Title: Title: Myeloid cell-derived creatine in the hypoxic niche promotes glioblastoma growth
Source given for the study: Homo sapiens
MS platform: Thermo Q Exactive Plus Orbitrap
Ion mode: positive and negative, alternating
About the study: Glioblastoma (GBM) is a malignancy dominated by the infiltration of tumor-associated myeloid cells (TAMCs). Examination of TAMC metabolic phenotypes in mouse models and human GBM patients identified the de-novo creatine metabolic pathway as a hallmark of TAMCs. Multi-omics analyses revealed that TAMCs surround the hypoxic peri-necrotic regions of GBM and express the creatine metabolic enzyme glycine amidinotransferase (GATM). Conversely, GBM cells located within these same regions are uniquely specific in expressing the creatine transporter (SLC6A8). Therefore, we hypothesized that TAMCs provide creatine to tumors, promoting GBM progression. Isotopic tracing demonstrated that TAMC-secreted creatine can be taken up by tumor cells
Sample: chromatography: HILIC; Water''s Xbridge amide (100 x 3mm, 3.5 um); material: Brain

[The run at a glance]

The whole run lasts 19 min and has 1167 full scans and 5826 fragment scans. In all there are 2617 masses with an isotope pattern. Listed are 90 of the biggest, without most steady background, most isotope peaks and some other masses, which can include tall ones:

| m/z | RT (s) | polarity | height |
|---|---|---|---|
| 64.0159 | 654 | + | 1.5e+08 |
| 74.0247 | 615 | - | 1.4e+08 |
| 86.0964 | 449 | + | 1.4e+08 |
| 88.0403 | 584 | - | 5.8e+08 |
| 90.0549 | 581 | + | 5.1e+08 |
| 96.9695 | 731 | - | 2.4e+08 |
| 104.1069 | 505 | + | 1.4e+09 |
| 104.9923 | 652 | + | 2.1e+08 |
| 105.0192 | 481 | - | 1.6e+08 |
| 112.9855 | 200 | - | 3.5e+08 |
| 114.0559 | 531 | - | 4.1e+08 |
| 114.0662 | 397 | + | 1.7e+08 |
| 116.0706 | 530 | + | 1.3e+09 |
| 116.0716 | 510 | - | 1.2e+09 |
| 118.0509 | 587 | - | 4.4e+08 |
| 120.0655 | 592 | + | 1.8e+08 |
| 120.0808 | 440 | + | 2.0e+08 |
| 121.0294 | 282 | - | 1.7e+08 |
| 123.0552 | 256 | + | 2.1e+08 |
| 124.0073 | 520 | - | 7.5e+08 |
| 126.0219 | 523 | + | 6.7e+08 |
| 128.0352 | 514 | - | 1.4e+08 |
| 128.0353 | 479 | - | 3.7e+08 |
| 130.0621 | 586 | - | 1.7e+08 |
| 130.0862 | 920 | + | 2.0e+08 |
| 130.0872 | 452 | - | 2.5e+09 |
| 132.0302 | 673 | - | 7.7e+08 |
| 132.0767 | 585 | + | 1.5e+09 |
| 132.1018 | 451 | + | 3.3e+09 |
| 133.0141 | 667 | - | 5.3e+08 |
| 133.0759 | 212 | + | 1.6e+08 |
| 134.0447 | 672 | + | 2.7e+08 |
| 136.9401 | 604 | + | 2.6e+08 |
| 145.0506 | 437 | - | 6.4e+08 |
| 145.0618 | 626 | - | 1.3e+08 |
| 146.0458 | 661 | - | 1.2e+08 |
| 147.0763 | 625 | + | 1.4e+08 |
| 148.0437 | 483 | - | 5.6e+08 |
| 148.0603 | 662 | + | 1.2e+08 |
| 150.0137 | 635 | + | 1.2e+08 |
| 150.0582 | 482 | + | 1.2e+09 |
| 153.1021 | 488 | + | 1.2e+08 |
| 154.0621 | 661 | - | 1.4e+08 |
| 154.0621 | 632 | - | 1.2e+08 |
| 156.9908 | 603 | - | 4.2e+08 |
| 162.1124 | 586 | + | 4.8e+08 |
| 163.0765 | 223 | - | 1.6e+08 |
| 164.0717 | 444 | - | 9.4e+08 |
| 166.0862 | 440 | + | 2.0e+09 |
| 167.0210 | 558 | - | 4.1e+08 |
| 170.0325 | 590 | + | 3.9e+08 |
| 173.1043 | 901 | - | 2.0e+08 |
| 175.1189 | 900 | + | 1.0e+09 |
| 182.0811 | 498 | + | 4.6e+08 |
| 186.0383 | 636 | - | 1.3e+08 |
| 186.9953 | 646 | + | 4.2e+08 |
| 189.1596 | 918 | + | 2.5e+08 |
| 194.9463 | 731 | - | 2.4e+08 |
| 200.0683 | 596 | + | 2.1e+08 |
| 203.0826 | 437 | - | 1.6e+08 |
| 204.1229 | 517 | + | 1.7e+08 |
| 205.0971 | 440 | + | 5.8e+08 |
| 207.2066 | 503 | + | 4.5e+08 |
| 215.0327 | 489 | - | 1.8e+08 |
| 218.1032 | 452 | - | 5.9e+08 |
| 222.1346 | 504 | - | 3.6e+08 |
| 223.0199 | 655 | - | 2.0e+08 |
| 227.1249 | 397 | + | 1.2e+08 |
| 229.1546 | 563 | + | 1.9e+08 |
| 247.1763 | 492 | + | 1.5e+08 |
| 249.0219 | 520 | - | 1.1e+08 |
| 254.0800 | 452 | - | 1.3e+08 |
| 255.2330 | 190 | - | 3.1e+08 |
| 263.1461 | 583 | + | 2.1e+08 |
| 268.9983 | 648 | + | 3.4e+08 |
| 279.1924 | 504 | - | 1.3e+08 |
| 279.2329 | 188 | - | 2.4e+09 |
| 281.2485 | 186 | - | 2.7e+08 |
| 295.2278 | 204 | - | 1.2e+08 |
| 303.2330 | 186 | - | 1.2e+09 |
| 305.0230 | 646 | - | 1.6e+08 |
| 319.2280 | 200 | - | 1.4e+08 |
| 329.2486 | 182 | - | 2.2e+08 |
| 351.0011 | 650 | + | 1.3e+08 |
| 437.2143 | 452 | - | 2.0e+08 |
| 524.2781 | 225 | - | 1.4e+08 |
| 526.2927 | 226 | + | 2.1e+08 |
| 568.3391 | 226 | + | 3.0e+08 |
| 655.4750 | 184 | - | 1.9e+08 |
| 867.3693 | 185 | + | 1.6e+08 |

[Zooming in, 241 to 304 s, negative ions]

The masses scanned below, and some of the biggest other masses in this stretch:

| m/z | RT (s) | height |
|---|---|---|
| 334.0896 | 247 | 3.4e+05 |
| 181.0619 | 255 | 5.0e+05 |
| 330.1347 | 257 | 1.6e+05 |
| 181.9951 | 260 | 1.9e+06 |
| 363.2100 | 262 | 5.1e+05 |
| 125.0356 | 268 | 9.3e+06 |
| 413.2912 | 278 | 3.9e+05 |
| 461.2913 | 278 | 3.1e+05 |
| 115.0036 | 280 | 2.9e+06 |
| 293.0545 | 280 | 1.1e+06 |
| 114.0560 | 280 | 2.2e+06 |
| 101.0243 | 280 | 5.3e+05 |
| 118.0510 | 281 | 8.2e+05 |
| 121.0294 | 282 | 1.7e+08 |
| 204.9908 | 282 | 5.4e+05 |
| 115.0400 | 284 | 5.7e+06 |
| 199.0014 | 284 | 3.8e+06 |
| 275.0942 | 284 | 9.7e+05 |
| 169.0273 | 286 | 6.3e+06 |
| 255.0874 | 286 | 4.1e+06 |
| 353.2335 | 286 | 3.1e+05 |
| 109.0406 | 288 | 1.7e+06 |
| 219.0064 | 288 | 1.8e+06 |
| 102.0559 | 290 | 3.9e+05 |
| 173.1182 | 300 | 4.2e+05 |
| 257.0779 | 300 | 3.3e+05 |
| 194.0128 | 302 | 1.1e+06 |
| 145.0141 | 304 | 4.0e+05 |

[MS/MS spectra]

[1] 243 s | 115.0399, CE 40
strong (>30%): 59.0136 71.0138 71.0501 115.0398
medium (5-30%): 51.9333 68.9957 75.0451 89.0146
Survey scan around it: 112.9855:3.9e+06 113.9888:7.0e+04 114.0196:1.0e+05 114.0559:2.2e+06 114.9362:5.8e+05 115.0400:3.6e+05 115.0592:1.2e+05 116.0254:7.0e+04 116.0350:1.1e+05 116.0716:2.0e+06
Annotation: Composition C5H7O3-; not identified further. Confidence 1.00.
Annotated peaks:
  59.0136 C2H3O2- loss of C3H4O
  71.0138 C3H3O2- loss of C2H4O
  71.0501 C4H7O- loss of CO2
  115.0398 precursor

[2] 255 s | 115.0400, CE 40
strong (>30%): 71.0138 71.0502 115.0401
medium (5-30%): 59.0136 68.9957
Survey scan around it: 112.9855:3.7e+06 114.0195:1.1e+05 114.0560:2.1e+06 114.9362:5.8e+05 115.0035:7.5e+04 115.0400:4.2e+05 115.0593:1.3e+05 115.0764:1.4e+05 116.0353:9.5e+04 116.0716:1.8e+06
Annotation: Composition C5H7O3-; not identified further. Confidence 1.00.
Annotated peaks:
  59.0136 C2H3O2- loss of C3H4O
  71.0138 C3H3O2- loss of C2H4O
  71.0502 C4H7O- loss of CO2
  115.0401 precursor

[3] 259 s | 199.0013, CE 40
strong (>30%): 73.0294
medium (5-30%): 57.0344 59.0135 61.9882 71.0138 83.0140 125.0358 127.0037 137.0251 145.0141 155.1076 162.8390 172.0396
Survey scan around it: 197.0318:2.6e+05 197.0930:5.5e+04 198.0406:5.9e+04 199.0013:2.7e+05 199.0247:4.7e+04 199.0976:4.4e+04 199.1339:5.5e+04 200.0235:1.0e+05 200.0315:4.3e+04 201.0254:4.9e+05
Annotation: Formula candidates: C4H8O7P- 0.78; C5H8ClO6- 0.17. If C4H8O7P-: assigned ions: 83.0140 C4H3O2-, 73.0294 C3H5O2-, 71.0138 C3H3O2-, 59.0135 C2H3O2-, 57.0344 C3H5O-.

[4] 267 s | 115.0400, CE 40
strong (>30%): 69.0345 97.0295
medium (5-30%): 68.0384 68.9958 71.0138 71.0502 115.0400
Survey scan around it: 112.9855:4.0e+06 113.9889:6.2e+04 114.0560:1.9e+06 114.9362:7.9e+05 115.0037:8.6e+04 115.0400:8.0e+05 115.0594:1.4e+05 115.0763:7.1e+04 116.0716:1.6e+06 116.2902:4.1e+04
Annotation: Composition C5H7O3-; not identified further. Confidence 1.00.
Annotated peaks:
  69.0345 C4H5O- loss of CH2O2
  71.0138 C3H3O2- loss of C2H4O
  71.0502 C4H7O- loss of CO2
  97.0295 C5H5O2- loss of H2O
  115.0400 precursor

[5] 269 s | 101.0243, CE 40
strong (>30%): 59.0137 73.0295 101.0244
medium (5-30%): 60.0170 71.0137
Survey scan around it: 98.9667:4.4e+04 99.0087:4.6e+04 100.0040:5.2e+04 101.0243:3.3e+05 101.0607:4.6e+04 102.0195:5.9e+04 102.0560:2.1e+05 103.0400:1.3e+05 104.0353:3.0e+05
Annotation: Composition C4H5O3-; not identified further. Confidence 1.00.
Annotated peaks:
  59.0137 C2H3O2- loss of C2H2O
  71.0137 C3H3O2- loss of CH2O
  73.0295 C3H5O2- loss of CO
  101.0244 precursor

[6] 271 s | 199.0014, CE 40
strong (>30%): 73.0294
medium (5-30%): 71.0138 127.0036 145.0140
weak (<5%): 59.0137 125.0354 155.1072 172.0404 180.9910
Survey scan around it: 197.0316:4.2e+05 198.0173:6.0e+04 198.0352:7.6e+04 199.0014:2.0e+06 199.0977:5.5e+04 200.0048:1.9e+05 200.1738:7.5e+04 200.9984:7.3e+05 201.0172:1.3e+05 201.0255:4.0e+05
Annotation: Formula candidates: C4H8O7P- 0.64; C5H8ClO6- 0.32. If right, neutral C4H9O7P, [M-H]-. If C4H8O7P-: assigned ions: 73.0294 C3H5O2-, 71.0138 C3H3O2-.

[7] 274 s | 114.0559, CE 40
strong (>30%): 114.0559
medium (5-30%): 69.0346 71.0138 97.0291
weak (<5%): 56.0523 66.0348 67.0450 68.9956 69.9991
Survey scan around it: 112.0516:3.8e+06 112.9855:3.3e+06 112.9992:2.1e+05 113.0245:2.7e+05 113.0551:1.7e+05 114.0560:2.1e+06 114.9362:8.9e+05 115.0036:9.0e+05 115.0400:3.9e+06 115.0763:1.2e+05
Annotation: Likely formula C5H9NO2 ([M-H]-, ion C5H8NO2-). Confidence 1.00. Likely class: Carboxylic acids and derivatives.
Annotated peaks:
  66.0348 C4H4N- loss of CH4O2
  69.0346 C4H5O- loss of CH3NO
  71.0138 C3H3O2- loss of C2H5N
  97.0291 C5H5O2- loss of NH3
  114.0559 precursor
Structure candidates for C5H9NO2 [M-H]-, most likely first:
  Allylglycine, C=CCC(N)C(=O)O (22%)
  3-aminocyclobutane-1-carboxylic acid, NC1CC(C(=O)O)C1 (10%)
  2-aminocyclobutane-1-carboxylic acid, NC1CCC1C(=O)O (7%)
  something else (61%)

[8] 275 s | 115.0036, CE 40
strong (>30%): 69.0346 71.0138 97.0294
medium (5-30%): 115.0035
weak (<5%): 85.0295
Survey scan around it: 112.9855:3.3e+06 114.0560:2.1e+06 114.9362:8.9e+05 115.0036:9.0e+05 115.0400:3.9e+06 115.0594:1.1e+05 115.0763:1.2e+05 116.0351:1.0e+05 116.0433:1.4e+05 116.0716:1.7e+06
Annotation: Composition C4H3O4-; not identified further. Much of the strong signal is not assigned to this ion. The spectrum may be mixed.

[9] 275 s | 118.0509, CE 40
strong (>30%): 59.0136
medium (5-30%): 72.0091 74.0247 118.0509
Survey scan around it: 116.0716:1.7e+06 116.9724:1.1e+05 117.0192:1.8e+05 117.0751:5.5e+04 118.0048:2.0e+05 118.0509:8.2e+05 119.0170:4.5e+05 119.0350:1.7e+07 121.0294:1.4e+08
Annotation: Likely formula C4H9NO3 ([M-H]-, ion C4H8NO3-). Confidence 0.95. Likely class: Carboxylic acids and derivatives.
Annotated peaks:
  59.0136 C2H3O2- loss of C2H5NO
  72.0091 C2H2NO2- loss of C2H6O
  74.0247 C2H4NO2- loss of C2H4O
  118.0509 precursor
Structure candidates for C4H9NO3 [M-H]-, most likely first:
  threonine, CC(O)C(N)C(=O)O (44%)
  N-hydroxy-N-(2-hydroxyethyl)acetamide, CC(=O)N(O)CCO (9%)
  .gamma.-Amino-.beta.-hydroxybutyric acid, NCC(O)CC(=O)O (8%)
  N-ethoxy-N-hydroxyacetamide, CCON(O)C(C)=O (8%)
  N-hydroxy-N-(1-hydroxyethyl)acetamide, CC(=O)N(O)C(C)O (5%)
  something else (26%)

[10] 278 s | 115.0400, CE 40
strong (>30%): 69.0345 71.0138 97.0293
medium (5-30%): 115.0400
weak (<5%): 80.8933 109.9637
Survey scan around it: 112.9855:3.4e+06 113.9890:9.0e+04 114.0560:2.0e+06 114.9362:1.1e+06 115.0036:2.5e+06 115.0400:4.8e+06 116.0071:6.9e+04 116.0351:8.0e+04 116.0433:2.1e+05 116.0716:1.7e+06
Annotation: Composition C5H7O3-; not identified further. Confidence 1.00.
Annotated peaks:
  69.0345 C4H5O- loss of CH2O2
  71.0138 C3H3O2- loss of C2H4O
  97.0293 C5H5O2- loss of H2O
  115.0400 precursor

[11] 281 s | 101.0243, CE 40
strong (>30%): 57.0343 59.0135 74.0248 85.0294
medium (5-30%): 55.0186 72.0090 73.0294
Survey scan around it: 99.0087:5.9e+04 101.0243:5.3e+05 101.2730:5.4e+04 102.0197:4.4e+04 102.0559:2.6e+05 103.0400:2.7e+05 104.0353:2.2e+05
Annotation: Composition C4H5O3-; not identified further. Confidence 1.00.
Annotated peaks:
  55.0186 C3H3O- loss of CH2O2
  57.0343 C3H5O- loss of CO2
  59.0135 C2H3O2- loss of C2H2O
  73.0294 C3H5O2- loss of CO

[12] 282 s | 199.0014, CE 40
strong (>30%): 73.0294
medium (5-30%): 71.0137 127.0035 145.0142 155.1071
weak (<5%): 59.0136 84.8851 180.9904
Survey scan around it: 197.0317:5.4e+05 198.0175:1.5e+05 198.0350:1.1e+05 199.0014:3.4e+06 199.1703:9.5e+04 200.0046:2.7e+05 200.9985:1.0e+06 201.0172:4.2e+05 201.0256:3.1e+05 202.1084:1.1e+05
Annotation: Formula candidates: C4H8O7P- 0.66; C5H8ClO6- 0.33. If right, neutral C4H9O7P, [M-H]-. If C4H8O7P-: fragment formulas: 73.0294 C3H5O2-, 71.0137 C3H3O2-.

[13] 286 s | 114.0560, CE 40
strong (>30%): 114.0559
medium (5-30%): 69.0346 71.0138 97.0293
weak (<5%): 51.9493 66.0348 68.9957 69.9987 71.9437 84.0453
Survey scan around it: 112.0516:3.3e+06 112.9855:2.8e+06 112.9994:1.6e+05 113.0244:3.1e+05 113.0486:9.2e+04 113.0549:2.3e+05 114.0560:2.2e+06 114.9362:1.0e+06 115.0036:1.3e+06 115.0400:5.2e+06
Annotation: Likely formula C5H9NO2 ([M-H]-, ion C5H8NO2-). Confidence 1.00. Likely class: Carboxylic acids and derivatives.
Annotated peaks:
  66.0348 C4H4N- loss of CH4O2
  69.0346 C4H5O- loss of CH3NO
  71.0138 C3H3O2- loss of C2H5N
  84.0453 C4H6NO- loss of CH2O
  97.0293 C5H5O2- loss of NH3
  114.0559 precursor
Structure candidates for C5H9NO2 [M-H]-, most likely first:
  Allylglycine, C=CCC(N)C(=O)O (22%)
  3-aminocyclobutane-1-carboxylic acid, NC1CC(C(=O)O)C1 (10%)
  2-aminocyclobutane-1-carboxylic acid, NC1CCC1C(=O)O (7%)
  something else (61%)

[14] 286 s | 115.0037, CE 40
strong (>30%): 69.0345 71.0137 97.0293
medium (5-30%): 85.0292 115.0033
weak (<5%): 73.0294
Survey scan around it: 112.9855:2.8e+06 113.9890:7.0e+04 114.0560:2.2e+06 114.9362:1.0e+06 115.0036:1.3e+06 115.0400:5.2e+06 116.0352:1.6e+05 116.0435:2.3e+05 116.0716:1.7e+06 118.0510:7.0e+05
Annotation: Composition C4H3O4-; not identified further. Much of the strong signal is not assigned to this ion. The spectrum may be mixed.

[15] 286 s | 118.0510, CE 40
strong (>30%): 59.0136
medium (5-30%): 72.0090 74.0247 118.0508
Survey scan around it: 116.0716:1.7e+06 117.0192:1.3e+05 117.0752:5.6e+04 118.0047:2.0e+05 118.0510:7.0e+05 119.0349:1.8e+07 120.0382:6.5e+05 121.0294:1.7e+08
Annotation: Likely formula C4H9NO3 ([M-H]-, ion C4H8NO3-). Confidence 0.95. Likely class: Carboxylic acids and derivatives.
Annotated peaks:
  59.0136 C2H3O2- loss of C2H5NO
  72.0090 C2H2NO2- loss of C2H6O
  74.0247 C2H4NO2- loss of C2H4O
  118.0508 precursor
Structure candidates for C4H9NO3 [M-H]-, most likely first:
  threonine, CC(O)C(N)C(=O)O (44%)
  N-hydroxy-N-(2-hydroxyethyl)acetamide, CC(=O)N(O)CCO (9%)
  .gamma.-Amino-.beta.-hydroxybutyric acid, NCC(O)CC(=O)O (8%)
  N-ethoxy-N-hydroxyacetamide, CCON(O)C(C)=O (8%)
  N-hydroxy-N-(1-hydroxyethyl)acetamide, CC(=O)N(O)C(C)O (5%)
  something else (26%)

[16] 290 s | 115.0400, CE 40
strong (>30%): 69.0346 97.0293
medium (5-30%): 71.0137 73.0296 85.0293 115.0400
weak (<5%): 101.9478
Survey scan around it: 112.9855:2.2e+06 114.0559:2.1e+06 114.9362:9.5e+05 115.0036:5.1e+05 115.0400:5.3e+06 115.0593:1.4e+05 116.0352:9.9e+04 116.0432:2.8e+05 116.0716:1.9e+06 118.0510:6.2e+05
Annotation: Composition C5H7O3-; not identified further. Confidence 1.00.
Annotated peaks:
  69.0346 C4H5O- loss of CH2O2
  71.0137 C3H3O2- loss of C2H4O
  73.0296 C3H5O2- loss of C2H2O
  85.0293 C4H5O2- loss of CH2O
  97.0293 C5H5O2- loss of H2O
  115.0400 precursor

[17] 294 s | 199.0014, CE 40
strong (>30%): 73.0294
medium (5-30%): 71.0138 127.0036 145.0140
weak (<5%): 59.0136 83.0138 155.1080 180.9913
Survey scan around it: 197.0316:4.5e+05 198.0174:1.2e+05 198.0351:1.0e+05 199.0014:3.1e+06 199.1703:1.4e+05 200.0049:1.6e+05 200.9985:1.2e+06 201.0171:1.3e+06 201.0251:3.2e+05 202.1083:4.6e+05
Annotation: Formula candidates: C4H8O7P- 0.59; C5H8ClO6- 0.39. If right, neutral C4H9O7P, [M-H]-. If C4H8O7P-: peaks explained: 73.0294 C3H5O2-, 71.0138 C3H3O2-.

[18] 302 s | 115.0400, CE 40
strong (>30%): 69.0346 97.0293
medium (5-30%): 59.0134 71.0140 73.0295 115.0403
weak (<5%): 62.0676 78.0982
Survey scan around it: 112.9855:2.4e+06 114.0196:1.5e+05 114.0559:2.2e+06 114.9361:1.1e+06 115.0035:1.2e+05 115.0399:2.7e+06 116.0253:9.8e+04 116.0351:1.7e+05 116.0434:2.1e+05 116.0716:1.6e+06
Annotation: Composition C5H7O3-; not identified further. Confidence 1.00.
Annotated peaks:
  59.0134 C2H3O2- loss of C3H4O
  69.0346 C4H5O- loss of CH2O2
  71.0140 C3H3O2- loss of C2H4O
  73.0295 C3H5O2- loss of C2H2O
  97.0293 C5H5O2- loss of H2O
  115.0403 precursor

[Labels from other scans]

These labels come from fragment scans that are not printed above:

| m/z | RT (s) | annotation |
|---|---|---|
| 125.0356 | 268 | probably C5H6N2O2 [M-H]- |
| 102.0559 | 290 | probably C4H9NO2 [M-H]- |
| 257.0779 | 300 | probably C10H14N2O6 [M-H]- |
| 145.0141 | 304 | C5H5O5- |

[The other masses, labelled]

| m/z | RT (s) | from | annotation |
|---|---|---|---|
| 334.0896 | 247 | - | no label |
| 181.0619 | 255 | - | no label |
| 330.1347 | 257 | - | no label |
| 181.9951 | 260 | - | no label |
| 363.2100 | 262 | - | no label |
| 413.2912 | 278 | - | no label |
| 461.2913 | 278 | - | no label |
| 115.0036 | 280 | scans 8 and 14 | probably C4H3O4- (the spectrum may be mixed) |
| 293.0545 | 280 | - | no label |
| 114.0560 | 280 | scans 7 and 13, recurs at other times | probably C5H9NO2 [M-H]- (perhaps background, or a peak's tail) |
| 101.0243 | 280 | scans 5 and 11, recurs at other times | C4H5O3- (perhaps background, or a peak's tail) |
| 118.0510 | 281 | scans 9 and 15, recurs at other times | probably C4H9NO3 [M-H]- (perhaps background, or a peak's tail) |
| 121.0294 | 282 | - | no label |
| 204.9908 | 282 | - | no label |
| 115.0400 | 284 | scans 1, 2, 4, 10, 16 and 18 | C5H7O3- |
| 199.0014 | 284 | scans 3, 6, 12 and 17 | no label |
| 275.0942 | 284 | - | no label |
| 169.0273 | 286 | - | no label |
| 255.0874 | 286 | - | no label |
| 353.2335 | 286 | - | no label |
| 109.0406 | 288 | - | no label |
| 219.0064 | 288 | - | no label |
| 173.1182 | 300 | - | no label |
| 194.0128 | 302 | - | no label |